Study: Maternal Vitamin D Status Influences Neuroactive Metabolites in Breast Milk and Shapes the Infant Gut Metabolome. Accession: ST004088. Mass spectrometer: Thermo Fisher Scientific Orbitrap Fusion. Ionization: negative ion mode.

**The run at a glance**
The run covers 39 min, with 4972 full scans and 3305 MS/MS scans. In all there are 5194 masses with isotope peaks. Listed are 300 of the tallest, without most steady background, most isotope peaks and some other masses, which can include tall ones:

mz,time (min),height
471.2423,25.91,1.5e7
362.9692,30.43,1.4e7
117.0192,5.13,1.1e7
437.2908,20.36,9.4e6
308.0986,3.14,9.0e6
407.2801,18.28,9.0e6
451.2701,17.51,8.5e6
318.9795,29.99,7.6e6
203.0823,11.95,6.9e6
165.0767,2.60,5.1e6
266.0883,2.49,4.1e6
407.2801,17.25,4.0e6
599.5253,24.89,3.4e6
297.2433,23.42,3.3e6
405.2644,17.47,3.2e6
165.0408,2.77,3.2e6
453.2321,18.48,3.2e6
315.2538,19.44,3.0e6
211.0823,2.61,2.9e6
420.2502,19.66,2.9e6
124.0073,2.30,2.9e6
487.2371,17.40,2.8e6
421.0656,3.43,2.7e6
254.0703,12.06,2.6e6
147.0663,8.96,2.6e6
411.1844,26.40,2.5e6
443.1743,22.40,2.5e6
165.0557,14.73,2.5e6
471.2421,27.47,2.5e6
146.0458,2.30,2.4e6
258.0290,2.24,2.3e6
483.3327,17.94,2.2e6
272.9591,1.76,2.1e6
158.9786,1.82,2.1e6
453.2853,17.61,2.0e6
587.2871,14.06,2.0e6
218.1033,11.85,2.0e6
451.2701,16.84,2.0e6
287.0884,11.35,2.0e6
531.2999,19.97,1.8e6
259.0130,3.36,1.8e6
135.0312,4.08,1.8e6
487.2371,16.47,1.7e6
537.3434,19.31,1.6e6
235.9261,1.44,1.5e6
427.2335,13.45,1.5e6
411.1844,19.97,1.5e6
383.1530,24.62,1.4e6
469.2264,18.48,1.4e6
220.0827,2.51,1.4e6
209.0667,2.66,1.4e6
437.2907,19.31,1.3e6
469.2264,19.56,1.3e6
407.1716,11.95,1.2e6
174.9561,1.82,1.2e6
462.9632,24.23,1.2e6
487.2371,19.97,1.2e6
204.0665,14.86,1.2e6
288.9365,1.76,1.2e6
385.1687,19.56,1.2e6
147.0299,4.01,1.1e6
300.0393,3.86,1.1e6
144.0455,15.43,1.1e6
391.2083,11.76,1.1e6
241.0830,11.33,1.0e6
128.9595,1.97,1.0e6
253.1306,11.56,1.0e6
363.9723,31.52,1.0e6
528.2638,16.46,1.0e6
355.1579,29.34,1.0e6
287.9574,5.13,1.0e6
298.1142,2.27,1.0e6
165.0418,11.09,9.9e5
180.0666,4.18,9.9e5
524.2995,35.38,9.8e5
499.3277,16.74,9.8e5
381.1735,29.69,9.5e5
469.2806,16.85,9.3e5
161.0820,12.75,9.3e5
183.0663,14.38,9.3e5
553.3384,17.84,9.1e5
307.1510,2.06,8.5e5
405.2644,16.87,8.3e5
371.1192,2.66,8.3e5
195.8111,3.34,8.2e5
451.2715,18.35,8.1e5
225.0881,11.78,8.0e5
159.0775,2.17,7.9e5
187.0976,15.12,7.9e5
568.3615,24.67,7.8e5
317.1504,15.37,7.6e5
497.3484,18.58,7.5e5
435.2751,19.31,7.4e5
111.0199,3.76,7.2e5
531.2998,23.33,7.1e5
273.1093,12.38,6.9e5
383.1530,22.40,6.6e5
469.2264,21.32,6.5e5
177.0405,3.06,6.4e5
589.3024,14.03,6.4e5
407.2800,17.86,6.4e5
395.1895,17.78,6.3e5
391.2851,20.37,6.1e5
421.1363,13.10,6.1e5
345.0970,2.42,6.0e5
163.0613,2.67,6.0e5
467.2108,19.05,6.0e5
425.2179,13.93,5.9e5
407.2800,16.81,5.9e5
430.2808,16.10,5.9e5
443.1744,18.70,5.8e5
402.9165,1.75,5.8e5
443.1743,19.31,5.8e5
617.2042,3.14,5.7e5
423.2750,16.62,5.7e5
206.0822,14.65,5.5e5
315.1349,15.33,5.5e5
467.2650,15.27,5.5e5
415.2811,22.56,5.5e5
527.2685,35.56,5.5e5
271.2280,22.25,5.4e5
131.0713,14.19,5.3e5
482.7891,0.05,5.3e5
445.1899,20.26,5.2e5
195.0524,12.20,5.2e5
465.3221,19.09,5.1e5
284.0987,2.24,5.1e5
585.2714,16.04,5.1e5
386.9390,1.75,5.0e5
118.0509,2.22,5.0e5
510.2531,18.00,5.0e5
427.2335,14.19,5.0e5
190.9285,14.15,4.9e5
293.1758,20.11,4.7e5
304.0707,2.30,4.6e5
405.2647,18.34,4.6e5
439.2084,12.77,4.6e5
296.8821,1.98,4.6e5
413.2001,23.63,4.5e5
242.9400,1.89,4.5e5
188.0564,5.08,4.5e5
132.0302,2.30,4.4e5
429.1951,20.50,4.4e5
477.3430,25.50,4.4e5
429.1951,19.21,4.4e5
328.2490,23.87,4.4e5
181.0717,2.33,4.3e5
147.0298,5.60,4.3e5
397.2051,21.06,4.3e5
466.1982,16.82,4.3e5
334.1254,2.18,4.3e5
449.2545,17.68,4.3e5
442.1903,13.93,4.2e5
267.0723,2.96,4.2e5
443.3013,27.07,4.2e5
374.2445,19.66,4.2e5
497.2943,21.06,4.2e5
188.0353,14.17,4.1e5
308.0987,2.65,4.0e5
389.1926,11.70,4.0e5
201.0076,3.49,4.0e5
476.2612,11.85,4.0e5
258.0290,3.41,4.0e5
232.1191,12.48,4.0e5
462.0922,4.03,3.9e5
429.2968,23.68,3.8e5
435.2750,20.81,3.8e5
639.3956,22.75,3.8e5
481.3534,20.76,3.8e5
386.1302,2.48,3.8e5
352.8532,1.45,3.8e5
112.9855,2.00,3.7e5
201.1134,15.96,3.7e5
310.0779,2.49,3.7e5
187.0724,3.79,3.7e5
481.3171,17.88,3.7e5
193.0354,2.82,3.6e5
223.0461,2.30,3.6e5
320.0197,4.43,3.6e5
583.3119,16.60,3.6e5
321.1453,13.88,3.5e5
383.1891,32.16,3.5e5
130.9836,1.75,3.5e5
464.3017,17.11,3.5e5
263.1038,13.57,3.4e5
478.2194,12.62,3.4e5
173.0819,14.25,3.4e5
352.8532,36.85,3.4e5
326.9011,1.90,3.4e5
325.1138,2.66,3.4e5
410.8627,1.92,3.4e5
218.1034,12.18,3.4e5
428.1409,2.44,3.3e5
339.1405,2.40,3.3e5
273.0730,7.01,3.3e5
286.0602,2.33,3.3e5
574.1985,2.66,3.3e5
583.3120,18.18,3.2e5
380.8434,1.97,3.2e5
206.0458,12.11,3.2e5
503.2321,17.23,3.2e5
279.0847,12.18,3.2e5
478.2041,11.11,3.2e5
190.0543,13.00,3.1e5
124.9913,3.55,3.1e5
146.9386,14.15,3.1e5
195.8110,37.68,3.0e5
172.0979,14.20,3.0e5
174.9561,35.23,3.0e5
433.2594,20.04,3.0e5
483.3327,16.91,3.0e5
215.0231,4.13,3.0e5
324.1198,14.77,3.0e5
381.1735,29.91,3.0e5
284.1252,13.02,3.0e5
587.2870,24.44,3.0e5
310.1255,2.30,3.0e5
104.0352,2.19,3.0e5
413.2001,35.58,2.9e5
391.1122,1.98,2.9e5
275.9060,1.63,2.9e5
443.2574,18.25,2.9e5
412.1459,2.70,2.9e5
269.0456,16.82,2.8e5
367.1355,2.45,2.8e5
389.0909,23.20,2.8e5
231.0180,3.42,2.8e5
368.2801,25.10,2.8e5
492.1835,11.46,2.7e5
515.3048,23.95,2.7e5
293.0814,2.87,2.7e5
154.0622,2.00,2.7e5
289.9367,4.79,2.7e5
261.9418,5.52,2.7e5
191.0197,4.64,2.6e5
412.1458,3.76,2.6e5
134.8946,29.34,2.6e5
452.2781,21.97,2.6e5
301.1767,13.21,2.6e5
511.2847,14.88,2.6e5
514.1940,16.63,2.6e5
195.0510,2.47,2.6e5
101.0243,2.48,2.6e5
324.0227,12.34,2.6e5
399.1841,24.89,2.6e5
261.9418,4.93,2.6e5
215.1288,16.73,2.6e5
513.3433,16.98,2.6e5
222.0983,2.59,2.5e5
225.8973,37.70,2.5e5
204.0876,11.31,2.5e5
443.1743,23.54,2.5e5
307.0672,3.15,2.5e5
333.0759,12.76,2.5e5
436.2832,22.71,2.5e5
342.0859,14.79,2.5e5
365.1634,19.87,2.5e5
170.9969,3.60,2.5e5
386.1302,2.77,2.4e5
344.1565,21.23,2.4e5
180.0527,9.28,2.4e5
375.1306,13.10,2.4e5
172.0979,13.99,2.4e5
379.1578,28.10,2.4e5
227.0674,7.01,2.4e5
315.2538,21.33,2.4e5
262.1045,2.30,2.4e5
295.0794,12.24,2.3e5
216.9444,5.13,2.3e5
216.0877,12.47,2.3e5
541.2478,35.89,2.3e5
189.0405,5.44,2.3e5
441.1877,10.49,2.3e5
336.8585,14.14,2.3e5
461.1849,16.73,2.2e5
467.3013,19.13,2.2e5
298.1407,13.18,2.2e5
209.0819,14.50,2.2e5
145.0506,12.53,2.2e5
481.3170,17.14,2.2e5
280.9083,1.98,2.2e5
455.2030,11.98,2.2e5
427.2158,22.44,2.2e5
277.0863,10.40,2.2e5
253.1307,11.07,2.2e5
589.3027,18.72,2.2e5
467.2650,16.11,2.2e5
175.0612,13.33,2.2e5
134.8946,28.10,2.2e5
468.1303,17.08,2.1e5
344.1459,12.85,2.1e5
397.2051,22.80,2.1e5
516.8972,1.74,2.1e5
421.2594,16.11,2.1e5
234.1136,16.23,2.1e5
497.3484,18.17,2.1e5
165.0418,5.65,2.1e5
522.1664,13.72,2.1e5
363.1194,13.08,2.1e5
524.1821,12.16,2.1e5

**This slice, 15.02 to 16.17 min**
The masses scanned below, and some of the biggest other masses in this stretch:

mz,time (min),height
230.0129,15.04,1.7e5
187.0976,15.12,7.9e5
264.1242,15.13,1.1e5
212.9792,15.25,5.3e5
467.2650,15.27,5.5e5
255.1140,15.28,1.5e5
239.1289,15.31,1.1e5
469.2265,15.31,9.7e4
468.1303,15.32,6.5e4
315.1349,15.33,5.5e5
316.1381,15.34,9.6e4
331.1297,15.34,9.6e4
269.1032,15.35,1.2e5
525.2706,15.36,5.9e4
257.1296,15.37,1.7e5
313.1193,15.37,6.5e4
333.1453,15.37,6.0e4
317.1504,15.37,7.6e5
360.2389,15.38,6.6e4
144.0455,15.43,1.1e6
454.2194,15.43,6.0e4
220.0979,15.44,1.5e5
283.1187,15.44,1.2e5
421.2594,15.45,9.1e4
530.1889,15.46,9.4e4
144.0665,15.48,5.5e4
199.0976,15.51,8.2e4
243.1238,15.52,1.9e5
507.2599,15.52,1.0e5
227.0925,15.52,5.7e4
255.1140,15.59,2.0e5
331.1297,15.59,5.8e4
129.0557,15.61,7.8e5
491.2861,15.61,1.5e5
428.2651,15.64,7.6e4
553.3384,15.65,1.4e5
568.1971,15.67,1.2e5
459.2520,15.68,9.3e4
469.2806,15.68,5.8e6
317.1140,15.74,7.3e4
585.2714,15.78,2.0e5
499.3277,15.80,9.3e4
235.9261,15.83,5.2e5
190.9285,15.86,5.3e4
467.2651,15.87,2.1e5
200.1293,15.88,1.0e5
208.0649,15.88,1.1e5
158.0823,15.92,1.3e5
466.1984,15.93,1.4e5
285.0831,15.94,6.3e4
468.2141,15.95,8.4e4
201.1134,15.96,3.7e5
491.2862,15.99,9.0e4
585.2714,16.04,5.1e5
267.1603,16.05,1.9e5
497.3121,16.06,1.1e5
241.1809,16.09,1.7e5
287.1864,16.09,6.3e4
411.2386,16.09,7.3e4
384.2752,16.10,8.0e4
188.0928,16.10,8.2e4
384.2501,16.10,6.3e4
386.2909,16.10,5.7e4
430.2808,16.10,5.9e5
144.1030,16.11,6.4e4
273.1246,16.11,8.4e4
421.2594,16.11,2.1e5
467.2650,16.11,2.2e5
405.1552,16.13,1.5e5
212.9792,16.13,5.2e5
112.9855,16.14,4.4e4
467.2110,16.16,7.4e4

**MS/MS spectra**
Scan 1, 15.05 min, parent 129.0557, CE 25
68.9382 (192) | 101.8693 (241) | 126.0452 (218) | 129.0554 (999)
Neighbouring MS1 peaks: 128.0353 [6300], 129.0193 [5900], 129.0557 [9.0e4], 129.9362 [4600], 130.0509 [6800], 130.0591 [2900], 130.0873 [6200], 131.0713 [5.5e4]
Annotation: The ion is C6H9O3-.

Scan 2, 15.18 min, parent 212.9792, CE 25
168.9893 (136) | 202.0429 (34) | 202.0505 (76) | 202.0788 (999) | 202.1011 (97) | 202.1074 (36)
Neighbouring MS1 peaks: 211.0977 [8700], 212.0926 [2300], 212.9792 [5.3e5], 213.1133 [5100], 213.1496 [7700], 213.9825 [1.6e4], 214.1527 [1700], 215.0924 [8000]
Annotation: The ion is C4F7O2-. Some main peaks are unassigned, so the spectrum may be mixed.

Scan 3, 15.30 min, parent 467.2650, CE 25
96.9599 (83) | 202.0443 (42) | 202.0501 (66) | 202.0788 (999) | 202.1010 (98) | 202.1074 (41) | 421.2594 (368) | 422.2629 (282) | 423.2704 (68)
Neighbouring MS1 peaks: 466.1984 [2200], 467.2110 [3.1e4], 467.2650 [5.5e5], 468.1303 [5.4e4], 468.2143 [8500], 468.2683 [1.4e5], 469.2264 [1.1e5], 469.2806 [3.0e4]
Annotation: Ion formula probably C25H39O8-.
Fragment ions:
- 421.2594: C24H37O6-

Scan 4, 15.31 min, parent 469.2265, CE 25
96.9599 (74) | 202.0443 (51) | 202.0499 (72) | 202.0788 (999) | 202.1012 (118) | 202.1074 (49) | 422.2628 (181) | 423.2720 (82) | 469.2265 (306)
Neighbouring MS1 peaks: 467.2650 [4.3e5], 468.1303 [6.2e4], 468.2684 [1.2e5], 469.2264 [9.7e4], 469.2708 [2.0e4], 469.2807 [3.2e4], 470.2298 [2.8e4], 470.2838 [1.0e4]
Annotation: Likely magnesium adduct ion: MgC18H36N3O8Na-.

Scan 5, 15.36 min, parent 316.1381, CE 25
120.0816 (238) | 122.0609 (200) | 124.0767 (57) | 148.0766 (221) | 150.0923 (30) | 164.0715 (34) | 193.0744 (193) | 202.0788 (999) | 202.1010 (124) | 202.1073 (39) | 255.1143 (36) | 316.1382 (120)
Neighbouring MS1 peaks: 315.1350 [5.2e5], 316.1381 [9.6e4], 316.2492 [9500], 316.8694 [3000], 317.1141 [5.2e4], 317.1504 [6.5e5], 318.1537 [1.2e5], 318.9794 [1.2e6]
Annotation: Formula candidates: C18H22NO2S- 0.82. Top candidate: [M-H]- of C18H23NO2S. Under C18H22NO2S-: assigned product ions: 148.0766 C9H10NO-, 124.0767 C7H10NO-, 122.0609 C7H8NO-, 120.0816 C8H10N-.

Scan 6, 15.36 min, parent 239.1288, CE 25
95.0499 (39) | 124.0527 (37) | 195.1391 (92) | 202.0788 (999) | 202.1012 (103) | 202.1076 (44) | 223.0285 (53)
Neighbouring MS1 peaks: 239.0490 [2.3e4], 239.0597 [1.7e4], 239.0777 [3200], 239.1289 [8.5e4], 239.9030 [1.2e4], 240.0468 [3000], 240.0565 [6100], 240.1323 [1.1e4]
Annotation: Ion formula probably C13H19O4-. Some main peaks are unassigned, so the spectrum may be mixed.

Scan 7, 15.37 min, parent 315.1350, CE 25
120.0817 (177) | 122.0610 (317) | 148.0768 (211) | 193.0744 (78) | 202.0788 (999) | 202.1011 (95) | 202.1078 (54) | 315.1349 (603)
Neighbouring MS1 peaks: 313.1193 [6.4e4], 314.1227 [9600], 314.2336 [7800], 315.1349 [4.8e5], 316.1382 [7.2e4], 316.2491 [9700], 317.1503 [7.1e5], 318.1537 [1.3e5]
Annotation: Level 4: C17H20N2O4 | [M-H]-.
Fragment ions:
- 120.0817: C8H10N-
- 122.0610: C7H8NO-
- 148.0768: C9H10NO-
- 315.1349: precursor

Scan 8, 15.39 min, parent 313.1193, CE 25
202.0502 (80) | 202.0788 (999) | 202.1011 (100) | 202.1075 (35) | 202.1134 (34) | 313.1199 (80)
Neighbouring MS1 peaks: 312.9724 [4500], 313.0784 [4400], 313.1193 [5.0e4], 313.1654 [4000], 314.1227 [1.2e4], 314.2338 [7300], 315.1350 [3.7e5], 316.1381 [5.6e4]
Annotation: Formula candidates: C17H17N2O4- 0.88. Top candidate: [M-H]- of C17H18N2O4.

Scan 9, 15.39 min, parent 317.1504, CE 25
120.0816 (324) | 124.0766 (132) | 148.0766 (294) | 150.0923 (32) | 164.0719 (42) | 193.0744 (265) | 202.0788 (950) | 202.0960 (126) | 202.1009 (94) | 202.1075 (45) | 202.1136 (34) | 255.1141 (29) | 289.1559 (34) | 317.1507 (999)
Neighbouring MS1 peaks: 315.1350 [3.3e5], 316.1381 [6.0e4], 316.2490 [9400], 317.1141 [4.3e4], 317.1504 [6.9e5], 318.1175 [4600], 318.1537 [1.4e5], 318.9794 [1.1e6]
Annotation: C17H21N2O4- fits the precursor's mass; [M-H]- of C17H22N2O4. Structure not assigned.
Fragment ions:
- 120.0816: C8H10N-
- 124.0766: C7H10NO-
- 148.0766: C9H10NO-
- 164.0719: C9H10NO2-
- 193.0744: C10H11NO3-•
- 317.1507: precursor

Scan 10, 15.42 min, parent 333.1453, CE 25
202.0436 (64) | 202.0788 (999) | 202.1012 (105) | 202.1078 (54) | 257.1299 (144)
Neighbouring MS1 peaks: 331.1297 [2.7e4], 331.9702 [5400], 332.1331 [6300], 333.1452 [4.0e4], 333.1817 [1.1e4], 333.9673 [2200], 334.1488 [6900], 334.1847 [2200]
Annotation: Formula candidates: C17H21N2O5- 0.80. Top candidate: [M-H]- of C17H22N2O5.

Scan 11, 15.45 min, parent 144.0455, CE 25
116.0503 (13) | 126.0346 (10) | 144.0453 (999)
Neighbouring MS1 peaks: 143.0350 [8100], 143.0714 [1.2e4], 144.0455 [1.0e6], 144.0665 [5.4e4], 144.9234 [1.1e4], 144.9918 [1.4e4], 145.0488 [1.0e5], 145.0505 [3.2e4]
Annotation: Likely formula C9H7NO ([M-H]-, ion C9H6NO-).
Fragment ions:
- 116.0503: C8H6N-
- 144.0453: precursor
Candidates for C9H7NO [M-H]-, with the chance of each:
- 0.16 Indole-3-carboxaldehyde, O=Cc1c[nH]c2ccccc12
- 0.08 Benzoylacetonitrile, N#CCC(=O)c1ccccc1
- 0.76 something else

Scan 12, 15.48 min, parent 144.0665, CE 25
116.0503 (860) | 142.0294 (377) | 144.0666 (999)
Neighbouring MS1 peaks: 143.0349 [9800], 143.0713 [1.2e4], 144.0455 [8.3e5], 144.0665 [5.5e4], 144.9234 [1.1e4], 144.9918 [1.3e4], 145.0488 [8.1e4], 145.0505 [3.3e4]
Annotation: Ion formula probably C6H10NO3-. A better scan would help confirm this. The spectrum may be mixed.

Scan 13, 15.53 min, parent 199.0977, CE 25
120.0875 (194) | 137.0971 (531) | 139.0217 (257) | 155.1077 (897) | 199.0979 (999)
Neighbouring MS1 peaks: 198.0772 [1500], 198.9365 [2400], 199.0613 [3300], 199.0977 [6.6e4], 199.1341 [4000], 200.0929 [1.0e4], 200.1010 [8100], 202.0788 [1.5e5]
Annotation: Likely formula C10H16O4 ([M-H]-, ion C10H15O4-).
Fragment ions:
- 137.0971: C9H13O-
- 155.1077: C9H15O2-
- 199.0979: precursor
Candidates for C10H16O4 [M-H]-, with the chance of each:
- 0.28 2,7-dimethyloct-4-enedioic acid, CC(CC=CCC(C)C(=O)O)C(=O)O
- 0.72 something else

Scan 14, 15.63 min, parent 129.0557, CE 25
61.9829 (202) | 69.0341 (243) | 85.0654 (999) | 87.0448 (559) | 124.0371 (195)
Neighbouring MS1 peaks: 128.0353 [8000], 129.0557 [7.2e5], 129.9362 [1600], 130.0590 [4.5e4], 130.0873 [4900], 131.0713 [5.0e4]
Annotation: The ion is C6H9O3-.
Fragment ions:
- 69.0341: C4H5O-
- 85.0654: C5H9O-
- 87.0448: C4H7O2-

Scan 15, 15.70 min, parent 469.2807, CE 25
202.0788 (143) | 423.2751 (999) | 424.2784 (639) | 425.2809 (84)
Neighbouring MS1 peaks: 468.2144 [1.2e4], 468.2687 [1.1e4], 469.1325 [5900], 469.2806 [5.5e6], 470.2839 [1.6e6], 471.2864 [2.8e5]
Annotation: The ion is C25H41O8-.
Fragment ions:
- 423.2751: C24H39O6-

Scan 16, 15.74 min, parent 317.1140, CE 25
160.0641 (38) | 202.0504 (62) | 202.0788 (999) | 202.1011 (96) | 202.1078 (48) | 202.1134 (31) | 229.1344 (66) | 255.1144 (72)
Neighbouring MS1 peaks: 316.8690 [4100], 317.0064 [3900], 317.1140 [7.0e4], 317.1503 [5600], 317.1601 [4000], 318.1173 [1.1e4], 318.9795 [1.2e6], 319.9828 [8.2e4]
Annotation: Formula candidates: C16H17N2O5- 0.71. Top candidate: [M-H]- of C16H18N2O5. Under C16H17N2O5-: fragments: 229.1344 C14H17N2O-, 202.0504 C11H8NO3-.

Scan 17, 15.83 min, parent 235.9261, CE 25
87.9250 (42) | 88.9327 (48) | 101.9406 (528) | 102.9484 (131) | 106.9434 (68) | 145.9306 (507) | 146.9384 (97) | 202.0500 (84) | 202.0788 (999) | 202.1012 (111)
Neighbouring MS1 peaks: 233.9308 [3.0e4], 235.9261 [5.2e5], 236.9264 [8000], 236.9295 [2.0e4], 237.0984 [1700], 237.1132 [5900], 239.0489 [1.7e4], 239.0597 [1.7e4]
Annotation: Reads as inorganic or metal-containing ion.

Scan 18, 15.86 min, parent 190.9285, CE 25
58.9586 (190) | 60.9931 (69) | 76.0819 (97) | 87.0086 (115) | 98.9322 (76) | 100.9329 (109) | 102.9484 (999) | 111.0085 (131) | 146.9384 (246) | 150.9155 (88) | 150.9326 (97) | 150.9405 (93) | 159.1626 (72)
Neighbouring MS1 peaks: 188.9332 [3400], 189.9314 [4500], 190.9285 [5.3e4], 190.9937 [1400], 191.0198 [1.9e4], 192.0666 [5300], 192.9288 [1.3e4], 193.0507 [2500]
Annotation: Reads as inorganic or metal-containing ion.

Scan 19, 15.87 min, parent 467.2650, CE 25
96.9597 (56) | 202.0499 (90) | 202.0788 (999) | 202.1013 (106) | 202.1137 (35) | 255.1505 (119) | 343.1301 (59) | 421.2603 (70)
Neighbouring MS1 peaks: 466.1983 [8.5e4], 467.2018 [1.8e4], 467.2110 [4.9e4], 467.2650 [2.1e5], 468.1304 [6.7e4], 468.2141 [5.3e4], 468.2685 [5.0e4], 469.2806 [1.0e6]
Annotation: Ion formula probably C25H39O8-.

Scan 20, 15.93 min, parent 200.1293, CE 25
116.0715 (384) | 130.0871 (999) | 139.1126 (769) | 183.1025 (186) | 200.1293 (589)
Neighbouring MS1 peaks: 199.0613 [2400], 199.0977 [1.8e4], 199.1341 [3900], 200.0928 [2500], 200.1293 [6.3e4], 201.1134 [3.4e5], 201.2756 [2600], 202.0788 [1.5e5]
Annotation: Likely formula C10H19NO3 ([M-H]-, ion C10H18NO3-). Class: Carboxylic acids and derivatives.
Fragment ions:
- 116.0715: C5H10NO2-
- 130.0871: C6H12NO2-
- 139.1126: C9H15O-
- 183.1025: C10H15O3-
- 200.1293: precursor
Candidates for C10H19NO3 [M-H]-, with the chance of each:
- 0.13 C4:0 N-Acyl Leucine, CCCC(=O)NC(CC(C)C)C(=O)O
- 0.87 something else

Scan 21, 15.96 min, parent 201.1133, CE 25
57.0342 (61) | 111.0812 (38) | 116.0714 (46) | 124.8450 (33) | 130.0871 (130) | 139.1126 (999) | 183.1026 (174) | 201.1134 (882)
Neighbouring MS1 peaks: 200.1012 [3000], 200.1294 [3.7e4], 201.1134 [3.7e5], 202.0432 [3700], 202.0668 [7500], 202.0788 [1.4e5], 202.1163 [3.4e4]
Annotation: Ion formula probably C10H17O4-. The call may need more than this one scan.
Fragment ions:
- 57.0342: C3H5O-
- 139.1126: C9H15O-
- 183.1026: C10H15O3-
- 201.1134: precursor
Candidates for C10H18O4 [M-H]-, with the chance of each:
- 0.24 Sebacic acid, O=C(O)CCCCCCCCC(=O)O
- 0.06 3,4-dimethyloctanedioic acid, CC(CCCC(=O)O)C(C)CC(=O)O
- 0.70 something else

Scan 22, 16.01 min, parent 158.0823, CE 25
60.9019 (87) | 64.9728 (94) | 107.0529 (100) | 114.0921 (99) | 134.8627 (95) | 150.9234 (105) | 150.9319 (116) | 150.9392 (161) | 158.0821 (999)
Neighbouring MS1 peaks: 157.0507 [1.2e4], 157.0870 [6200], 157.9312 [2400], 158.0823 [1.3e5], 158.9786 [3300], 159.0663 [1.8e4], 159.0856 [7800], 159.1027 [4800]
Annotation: Ion formula probably C7H12NO3-.

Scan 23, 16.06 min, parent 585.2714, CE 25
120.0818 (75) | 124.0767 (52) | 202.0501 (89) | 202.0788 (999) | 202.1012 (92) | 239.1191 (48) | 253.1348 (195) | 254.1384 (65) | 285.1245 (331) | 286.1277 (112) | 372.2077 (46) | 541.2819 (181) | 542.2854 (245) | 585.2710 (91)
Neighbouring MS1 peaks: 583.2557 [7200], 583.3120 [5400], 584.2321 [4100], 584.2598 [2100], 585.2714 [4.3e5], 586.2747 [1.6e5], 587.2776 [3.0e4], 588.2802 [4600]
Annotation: Unknown.

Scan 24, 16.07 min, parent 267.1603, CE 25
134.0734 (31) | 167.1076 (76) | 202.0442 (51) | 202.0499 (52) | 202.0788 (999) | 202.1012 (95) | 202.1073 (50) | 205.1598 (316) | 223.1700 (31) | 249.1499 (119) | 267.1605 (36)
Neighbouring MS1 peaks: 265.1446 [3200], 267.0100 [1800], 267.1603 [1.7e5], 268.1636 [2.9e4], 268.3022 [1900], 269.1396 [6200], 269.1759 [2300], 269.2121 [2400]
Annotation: Likely formula C15H24O4 ([M-H]-, ion C15H23O4-). Some main peaks are unassigned, so the spectrum may be mixed.

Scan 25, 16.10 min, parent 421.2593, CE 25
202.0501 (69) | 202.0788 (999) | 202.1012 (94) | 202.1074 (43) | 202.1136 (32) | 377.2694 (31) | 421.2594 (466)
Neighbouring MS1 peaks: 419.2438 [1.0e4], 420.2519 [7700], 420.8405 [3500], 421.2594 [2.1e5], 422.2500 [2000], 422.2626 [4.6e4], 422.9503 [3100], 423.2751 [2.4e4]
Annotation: Formula candidates: C24H37O6- 0.94. Top candidate: [M-H]- of C24H38O6.

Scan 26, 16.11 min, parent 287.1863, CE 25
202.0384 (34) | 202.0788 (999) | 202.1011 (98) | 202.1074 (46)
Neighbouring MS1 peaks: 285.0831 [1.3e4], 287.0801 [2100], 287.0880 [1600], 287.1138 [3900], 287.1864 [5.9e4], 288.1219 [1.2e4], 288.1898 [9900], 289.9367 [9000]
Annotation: Ion formula probably C15H27O5-. Some main peaks are unassigned, so the spectrum may be mixed.

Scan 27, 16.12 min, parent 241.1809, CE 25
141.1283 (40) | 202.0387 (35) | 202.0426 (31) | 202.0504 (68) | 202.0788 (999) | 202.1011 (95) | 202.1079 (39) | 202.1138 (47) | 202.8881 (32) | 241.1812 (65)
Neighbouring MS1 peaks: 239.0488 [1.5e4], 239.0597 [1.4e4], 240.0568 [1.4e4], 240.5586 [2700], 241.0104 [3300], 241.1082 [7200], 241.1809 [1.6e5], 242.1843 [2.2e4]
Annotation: Ion formula probably C14H25O3-. This ion alone may not settle the call. Some main peaks are unassigned, so the spectrum may be mixed.

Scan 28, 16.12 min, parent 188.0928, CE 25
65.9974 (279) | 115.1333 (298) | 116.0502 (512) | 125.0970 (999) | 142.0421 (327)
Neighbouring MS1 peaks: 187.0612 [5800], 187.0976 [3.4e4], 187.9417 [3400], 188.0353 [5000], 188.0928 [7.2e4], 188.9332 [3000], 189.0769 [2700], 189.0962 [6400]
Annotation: The ion is C8H14NO4-.

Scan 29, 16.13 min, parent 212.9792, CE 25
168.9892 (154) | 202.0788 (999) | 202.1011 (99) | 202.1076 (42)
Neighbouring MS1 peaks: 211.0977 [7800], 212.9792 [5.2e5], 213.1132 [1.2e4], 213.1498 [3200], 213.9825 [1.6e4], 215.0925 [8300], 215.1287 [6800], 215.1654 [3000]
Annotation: The ion is C4F7O2-. Some main peaks are unassigned, so the spectrum may be mixed.

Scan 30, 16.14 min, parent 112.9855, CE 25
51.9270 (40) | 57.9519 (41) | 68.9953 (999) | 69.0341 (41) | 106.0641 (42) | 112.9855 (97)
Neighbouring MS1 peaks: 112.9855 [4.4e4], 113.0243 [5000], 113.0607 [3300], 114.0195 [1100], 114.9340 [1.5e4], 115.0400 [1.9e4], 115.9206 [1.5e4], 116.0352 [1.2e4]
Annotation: Tentatively Trifluoroacetic acid, O=C(O)C(F)(F)F or a related isomer (C2HF3O2, [M-H]-). Class: Carboxylic acids and derivatives.
Fragment ions:
- 68.9953: CF3-
- 112.9855: precursor
Candidates for C2HF3O2 [M-H]-, with the chance of each:
- 0.48 Trifluoroacetic acid, O=C(O)C(F)(F)F
- 0.52 something else

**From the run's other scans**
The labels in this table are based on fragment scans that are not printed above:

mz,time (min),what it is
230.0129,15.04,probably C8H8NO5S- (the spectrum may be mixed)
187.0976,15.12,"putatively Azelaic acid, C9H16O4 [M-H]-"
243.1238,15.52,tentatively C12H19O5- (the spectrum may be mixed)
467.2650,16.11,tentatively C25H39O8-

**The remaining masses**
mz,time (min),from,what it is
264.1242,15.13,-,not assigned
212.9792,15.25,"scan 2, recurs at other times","probably C4F7O2- (the spectrum may be mixed) (perhaps background, or a peak's tail)"
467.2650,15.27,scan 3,tentatively C25H39O8-
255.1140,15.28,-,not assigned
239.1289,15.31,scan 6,tentatively C13H19O4- (the spectrum may be mixed)
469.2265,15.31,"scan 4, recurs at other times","probably a magnesium adduct ion (perhaps background, or a peak's tail)"
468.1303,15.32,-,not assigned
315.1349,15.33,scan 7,probably C17H20N2O4 [M-H]-
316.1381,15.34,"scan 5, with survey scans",probably an isotope peak of 315.1349
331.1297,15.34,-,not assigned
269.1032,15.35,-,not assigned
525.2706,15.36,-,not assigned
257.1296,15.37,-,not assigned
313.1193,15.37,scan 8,not assigned
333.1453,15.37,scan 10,not assigned
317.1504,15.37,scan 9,probably C17H22N2O4 [M-H]-
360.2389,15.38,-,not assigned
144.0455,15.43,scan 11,probably C9H7NO [M-H]-
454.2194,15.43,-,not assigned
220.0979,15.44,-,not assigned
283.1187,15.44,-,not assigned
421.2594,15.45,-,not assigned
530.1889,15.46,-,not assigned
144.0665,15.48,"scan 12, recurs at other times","tentatively C6H10NO3- (the spectrum may be mixed) (perhaps background, or a peak's tail)"
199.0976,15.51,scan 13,probably C10H16O4 [M-H]-
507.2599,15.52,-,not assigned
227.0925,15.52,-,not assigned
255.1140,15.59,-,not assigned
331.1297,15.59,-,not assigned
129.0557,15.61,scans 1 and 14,probably C6H9O3-
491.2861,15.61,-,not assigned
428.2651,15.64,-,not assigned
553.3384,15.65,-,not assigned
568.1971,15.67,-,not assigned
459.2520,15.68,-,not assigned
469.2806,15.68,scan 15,C25H41O8-
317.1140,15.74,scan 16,not assigned
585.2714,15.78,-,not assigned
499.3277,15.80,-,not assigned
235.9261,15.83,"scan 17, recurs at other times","probably an inorganic or metal-containing ion (perhaps background, or a peak's tail)"
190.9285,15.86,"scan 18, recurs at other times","probably an inorganic or metal-containing ion (perhaps background, or a peak's tail)"
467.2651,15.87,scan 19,tentatively C25H39O8-
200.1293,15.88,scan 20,probably C10H19NO3 [M-H]-
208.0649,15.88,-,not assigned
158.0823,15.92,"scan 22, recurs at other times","tentatively C7H12NO3- (perhaps background, or a peak's tail)"
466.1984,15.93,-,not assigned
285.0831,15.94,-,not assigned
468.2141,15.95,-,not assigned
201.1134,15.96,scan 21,tentatively C10H17O4-
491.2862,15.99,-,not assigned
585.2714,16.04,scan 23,not assigned
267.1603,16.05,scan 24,probably C15H24O4 [M-H]- (the spectrum may be mixed)
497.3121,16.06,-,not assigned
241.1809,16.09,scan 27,tentatively C14H25O3- (the spectrum may be mixed)
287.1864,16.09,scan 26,tentatively C15H27O5- (the spectrum may be mixed)
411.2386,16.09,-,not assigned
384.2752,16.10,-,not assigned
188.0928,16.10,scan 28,probably C8H14NO4-
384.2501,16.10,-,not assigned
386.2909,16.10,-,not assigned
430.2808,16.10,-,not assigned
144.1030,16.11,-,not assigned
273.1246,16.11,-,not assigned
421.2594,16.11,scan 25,not assigned
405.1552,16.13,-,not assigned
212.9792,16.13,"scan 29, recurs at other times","probably C4F7O2- (the spectrum may be mixed) (perhaps background, or a peak's tail)"
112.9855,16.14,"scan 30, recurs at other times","tentatively Trifluoroacetic acid or an isomer, C2HF3O2 [M-H]-, usually a lab contaminant (perhaps background, or a peak's tail)"
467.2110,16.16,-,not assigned